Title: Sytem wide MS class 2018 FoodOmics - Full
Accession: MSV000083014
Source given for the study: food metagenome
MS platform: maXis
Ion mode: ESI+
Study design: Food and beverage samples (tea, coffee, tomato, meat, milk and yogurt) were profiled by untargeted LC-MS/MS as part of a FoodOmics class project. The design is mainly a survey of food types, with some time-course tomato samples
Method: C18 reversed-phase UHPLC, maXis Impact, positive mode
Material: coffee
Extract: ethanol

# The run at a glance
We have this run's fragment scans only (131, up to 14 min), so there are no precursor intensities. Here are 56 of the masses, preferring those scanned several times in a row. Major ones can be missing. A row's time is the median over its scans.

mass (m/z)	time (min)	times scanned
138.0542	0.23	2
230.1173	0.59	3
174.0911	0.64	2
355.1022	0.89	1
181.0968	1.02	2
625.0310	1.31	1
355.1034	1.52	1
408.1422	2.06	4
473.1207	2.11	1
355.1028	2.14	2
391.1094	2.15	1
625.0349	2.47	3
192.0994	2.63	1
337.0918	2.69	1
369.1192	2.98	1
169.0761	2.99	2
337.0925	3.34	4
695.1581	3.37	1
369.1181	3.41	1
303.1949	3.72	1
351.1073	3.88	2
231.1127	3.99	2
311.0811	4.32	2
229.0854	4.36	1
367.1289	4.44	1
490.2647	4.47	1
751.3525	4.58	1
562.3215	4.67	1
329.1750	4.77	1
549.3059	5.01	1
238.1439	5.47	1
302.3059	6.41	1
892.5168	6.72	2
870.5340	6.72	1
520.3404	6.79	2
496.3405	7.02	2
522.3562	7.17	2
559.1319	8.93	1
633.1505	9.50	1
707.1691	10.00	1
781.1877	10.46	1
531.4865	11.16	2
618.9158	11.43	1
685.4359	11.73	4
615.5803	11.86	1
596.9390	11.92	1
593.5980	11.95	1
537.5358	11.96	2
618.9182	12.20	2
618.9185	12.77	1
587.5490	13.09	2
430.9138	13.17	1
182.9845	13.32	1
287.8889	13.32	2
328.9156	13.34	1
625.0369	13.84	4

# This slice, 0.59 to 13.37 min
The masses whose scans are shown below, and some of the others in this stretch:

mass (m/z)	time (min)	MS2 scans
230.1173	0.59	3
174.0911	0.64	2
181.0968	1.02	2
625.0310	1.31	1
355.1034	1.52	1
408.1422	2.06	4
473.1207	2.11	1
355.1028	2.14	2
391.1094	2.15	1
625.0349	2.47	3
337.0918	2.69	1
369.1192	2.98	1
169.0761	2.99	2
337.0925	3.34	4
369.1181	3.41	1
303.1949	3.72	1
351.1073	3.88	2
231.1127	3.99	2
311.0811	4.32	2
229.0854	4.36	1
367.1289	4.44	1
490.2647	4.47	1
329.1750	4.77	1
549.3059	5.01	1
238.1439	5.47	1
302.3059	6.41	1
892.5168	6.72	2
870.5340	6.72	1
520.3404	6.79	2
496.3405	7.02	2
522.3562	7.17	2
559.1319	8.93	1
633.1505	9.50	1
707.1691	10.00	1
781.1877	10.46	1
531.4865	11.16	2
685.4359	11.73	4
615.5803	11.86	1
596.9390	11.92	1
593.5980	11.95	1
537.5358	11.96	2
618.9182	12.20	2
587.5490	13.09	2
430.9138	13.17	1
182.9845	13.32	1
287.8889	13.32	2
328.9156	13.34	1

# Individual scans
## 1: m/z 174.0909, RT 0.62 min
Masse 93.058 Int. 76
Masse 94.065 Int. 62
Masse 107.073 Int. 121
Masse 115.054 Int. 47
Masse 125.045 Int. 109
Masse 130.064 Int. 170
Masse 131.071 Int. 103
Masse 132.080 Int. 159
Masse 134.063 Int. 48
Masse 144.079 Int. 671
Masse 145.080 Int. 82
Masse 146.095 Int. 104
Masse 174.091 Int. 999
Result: Best ion formula, uncertain: C11H12NO+. This scan alone may not settle the call.

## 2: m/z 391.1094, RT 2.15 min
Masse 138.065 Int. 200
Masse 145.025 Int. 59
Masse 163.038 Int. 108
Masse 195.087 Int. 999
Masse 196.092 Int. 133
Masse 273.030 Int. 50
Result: By mass alone: 138.065 C6H8N3O+. Formula candidates: C13H19N4O10+, score 0.42.

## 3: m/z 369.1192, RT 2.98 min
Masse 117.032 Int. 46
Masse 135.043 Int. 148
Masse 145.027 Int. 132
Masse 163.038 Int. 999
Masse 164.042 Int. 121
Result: C17H21O9+; most likely C17H20O9 as [M+H]+. No structure assigned. (p = 0.99). Likely class: Cinnamic acids and derivatives.
Peaks: 135.043: C8H7O2+; 145.027: C9H5O2+; 163.038: C9H7O3+

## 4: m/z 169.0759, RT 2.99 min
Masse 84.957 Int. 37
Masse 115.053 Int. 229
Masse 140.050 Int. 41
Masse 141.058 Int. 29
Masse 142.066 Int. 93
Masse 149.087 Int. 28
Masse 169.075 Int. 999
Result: [M+H]+ of C11H8N2; best candidate, uncertain: Norharman, c1ccc2c(c1)[nH]c1cnccc12. (p = 0.55). Likely class: Indoles and derivatives. This scan alone may not settle the call.
Peaks: 115.053: C9H7+ (loss of C2H2N2); 140.050: C10H6N+ (loss of CH3N); 169.075: C11H9N2+ precursor
Structure candidates for C11H8N2 [M+H]+, most likely first: Norharman, c1ccc2c(c1)[nH]c1cnccc12, p=55%; 5-Carboline, c1ccc2c(c1)[nH]c1ccncc12, p=4%; something else, p=41%

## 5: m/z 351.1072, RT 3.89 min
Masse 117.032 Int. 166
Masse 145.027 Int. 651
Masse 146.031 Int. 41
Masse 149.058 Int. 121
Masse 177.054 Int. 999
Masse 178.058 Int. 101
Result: Ion formula C17H19O8+; adduct and structure open. (p = 1.00). Likely class: Cinnamic acids and derivatives.
Peaks: 117.032: C8H5O+; 145.027: C9H5O2+; 177.054: C10H9O3+

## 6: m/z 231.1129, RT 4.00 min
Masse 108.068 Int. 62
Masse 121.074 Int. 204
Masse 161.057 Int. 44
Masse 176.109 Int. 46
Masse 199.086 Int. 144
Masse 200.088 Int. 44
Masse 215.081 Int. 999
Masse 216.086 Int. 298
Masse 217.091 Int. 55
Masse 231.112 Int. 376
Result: Best ion formula, uncertain: C13H15N2O2+. This spectrum alone may not be enough to confirm it. (p = 0.75).
Peaks: 199.086: C12H11N2O+ (loss of CH4O); 215.081: C12H11N2O2+ (loss of CH4); 231.112: C13H15N2O2+ precursor

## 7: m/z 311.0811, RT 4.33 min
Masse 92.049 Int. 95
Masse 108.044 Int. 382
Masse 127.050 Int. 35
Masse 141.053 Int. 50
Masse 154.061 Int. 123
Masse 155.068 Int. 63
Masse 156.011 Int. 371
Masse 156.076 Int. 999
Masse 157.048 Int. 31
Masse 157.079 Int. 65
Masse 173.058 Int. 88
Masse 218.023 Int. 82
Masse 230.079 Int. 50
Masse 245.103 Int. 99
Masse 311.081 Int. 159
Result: [M+H]+ of C12H14N4O4S, probably Sulfadimethoxine, COc1cc(NS(=O)(=O)c2ccc(N)cc2)nc(OC)n1. (p = 0.79). Likely class: Benzene and substituted derivatives.
Peaks: 92.049: C6H6N+ (*c1ccc(N)cc1); 108.044: C6H6NO+; 154.061: C6H8N3O2+ (*Nc1cc(OC)nc(OC)n1); 156.011: C6H6NO2S+ (*S(=O)(=O)c1ccc(N)cc1); 156.076: C6H10N3O2+ (*Nc1cc(OC)nc(OC)n1); 218.023: C6H8N3O4S+ (*S(=O)(=O)Nc1cc(OC)nc(OC)n1); 245.103: C12H13N4O2+ (loss of H2O2S); 311.081: C12H15N4O4S+ precursor
Structure candidates for C12H14N4O4S [M+H]+, most likely first: Sulfadimethoxine, COc1cc(NS(=O)(=O)c2ccc(N)cc2)nc(OC)n1, p=79%; sulphamoprine, COc1cc(OC)nc(NS(=O)(=O)c2ccc(N)cc2)n1, p=9%; Sulfadoxine, COc1ncnc(NS(=O)(=O)c2ccc(N)cc2)c1OC, p=5%; something else, p=7%

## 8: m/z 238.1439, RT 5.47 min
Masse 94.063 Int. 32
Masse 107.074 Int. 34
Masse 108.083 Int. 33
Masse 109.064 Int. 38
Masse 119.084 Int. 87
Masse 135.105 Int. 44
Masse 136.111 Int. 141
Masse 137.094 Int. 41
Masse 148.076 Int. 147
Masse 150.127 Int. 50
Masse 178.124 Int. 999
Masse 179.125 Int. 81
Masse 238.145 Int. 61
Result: Ion formula C13H20NO3+; adduct and structure open. This scan alone may not settle the call.

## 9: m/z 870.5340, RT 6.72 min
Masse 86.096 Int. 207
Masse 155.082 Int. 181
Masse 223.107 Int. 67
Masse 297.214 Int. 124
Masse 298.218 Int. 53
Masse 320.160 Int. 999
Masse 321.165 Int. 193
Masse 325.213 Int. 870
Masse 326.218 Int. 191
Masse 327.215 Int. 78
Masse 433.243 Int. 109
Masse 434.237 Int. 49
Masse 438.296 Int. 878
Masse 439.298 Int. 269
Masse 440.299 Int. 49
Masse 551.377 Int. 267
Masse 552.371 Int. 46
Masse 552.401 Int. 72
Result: Best ion formula, uncertain: C45H72N7O10+. (p = 0.64).
Peaks: 86.096: C5H12N+; 223.107: C11H15N2O3+

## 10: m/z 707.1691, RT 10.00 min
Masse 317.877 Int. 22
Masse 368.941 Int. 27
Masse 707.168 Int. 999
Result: Likely siloxane background ion. This scan alone may not settle the call. (p = 0.93)

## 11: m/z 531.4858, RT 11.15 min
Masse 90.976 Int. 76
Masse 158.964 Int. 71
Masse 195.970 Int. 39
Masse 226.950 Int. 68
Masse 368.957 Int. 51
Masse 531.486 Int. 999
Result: Ion formula C32H64N2NaO2+; adduct and structure open. This ion alone may not settle the call.

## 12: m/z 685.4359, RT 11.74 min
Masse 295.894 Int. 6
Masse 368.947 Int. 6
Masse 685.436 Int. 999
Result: Ion formula C42H63NaO4P+; adduct and structure open. This ion alone may not settle the call.

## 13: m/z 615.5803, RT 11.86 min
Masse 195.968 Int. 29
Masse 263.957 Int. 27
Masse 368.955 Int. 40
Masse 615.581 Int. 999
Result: Likely inorganic or metal-containing ion. This scan alone may not settle the call. (p = 0.78)

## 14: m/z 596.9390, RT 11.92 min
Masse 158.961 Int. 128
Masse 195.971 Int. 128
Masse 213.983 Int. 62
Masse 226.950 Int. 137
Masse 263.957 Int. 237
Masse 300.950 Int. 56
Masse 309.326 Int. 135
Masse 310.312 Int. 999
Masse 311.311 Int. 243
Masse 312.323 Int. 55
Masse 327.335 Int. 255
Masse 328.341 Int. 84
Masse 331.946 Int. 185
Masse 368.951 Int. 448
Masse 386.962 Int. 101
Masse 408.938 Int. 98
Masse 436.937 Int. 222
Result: Likely inorganic or metal-containing ion. (p = 0.80)

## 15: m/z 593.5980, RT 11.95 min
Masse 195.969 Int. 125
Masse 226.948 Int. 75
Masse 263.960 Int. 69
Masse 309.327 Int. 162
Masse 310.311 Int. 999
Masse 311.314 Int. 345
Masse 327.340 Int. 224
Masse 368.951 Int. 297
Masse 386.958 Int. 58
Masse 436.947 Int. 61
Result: Likely CCCCCCCCCCCCCCCCCC(=O)NCCNC(=O)CCCCCCCCCCCCCCCCC or a close isomer (C38H76N2O2, [M+H]+). (p = 0.74). Likely class: Fatty Acyls.
Peaks: 309.327: C20H41N2+; 310.311: C20H40NO+

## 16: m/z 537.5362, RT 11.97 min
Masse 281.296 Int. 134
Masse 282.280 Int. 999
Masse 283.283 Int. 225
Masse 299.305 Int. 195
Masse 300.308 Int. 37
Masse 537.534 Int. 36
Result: [M+H]+ of C34H68N2O2; a weak lead is N-[2-(hexadecanoylamino)ethyl]hexadecanamide, CCCCCCCCCCCCCCCC(=O)NCCNC(=O)CCCCCCCCCCCCCCC or something close to it. (p = 0.68). Likely class: Fatty Acyls.
Peaks: 281.296: C18H37N2+; 282.280: C18H36NO+; 299.305: C18H39N2O+; 537.534: C34H69N2O2+ precursor

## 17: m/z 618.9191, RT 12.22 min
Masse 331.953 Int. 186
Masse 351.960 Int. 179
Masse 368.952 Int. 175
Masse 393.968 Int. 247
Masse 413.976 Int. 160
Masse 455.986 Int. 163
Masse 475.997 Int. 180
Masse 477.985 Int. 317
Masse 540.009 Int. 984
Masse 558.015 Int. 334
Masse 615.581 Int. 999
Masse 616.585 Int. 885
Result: Likely inorganic or metal-containing ion. This scan alone may not settle the call. (p = 0.78)

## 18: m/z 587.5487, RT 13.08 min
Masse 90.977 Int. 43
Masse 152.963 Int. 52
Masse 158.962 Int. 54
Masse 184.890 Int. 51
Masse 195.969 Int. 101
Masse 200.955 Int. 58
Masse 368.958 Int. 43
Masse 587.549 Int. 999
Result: Likely inorganic or metal-containing ion. This scan alone may not settle the call. (p = 0.78)

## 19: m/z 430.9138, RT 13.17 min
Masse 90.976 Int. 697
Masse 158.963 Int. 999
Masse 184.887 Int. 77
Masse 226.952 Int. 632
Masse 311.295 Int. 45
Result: Likely salt cluster ion. (p = 0.80)

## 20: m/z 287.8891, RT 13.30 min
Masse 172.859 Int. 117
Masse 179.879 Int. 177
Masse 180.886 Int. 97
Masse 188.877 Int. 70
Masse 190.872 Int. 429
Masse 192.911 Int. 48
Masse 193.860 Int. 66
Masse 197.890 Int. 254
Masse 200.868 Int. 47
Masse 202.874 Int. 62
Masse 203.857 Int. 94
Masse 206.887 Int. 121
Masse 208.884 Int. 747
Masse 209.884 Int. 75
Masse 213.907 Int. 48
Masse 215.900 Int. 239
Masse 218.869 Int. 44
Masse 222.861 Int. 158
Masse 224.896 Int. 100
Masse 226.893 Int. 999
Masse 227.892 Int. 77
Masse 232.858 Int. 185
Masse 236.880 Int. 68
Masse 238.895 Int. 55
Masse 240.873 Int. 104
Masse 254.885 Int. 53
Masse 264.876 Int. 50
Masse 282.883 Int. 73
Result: Likely inorganic or metal-containing ion. (p = 0.80)

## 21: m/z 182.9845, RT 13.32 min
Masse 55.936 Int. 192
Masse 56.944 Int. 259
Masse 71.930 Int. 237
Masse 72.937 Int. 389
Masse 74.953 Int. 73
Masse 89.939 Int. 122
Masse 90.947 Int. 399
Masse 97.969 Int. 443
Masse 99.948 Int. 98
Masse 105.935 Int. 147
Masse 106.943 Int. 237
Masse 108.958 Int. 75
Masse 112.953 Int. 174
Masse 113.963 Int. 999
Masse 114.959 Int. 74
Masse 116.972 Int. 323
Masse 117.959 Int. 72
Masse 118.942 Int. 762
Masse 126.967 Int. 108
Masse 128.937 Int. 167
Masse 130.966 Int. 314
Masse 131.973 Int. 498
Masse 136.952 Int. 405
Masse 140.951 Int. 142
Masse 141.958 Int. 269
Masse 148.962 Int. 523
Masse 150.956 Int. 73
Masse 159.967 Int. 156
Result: Likely inorganic or metal-containing ion. (p = 0.80)

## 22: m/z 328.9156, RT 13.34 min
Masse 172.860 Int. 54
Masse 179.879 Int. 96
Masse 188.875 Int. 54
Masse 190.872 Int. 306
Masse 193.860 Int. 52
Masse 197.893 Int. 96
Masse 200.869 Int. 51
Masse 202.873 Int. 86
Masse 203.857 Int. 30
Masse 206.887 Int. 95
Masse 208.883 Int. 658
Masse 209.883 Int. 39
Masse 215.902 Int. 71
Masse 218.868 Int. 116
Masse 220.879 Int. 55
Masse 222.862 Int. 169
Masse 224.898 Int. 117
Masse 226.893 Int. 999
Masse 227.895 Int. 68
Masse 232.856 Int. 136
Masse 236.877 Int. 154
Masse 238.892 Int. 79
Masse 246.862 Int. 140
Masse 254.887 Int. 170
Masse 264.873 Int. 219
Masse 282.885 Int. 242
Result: Likely inorganic or metal-containing ion. (p = 0.80)

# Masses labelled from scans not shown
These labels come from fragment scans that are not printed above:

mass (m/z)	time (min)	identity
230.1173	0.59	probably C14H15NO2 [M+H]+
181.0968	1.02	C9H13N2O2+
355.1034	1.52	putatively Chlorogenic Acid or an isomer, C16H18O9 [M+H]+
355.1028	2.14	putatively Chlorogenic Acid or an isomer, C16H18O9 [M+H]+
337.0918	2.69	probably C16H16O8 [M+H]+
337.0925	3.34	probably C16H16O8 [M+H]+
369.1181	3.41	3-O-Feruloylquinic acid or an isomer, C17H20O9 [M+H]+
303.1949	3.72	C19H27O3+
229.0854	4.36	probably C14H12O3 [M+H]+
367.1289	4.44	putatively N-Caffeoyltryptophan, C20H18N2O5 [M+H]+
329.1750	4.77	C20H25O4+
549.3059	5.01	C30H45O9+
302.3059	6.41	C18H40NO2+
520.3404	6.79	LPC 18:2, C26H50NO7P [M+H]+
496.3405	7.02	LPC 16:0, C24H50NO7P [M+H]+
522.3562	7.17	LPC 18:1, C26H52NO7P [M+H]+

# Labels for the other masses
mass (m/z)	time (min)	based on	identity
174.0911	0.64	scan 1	tentatively C11H12NO+
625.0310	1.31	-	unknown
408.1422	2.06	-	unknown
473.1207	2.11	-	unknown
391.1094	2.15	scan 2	unknown
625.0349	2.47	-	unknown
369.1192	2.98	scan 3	probably C17H20O9 [M+H]+
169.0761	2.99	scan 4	tentatively Norharman, C11H8N2 [M+H]+
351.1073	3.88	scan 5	C17H19O8+
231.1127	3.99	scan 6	tentatively C13H15N2O2+
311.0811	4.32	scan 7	likely Sulfadimethoxine, C12H14N4O4S [M+H]+, often an added standard
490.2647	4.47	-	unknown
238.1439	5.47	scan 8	probably C13H20NO3+
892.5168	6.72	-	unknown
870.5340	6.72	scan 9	tentatively C45H72N7O10+
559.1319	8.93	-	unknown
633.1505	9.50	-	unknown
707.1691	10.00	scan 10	probably a siloxane background ion
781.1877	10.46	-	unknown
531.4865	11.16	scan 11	probably C32H64N2NaO2+
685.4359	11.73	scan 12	probably C42H63NaO4P+
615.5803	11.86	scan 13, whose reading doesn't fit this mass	unknown
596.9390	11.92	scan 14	probably an inorganic or metal-containing ion
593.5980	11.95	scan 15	likely CCCCCCCCCCCCCCCCCC(=O)NCCNC(=O)CCCCCCCCCCCCCCCCC or an isomer, C38H76N2O2 [M+H]+, usually a lab contaminant
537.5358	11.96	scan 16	tentatively N-[2-(hexadecanoylamino)ethyl]hexadecanamide or an isomer, C34H68N2O2 [M+H]+, usually a lab contaminant
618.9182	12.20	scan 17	probably an inorganic or metal-containing ion
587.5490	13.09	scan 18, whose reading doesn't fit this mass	unknown
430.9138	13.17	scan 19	probably a salt cluster ion
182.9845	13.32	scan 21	probably an inorganic or metal-containing ion
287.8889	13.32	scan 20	probably an inorganic or metal-containing ion
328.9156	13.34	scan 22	probably an inorganic or metal-containing ion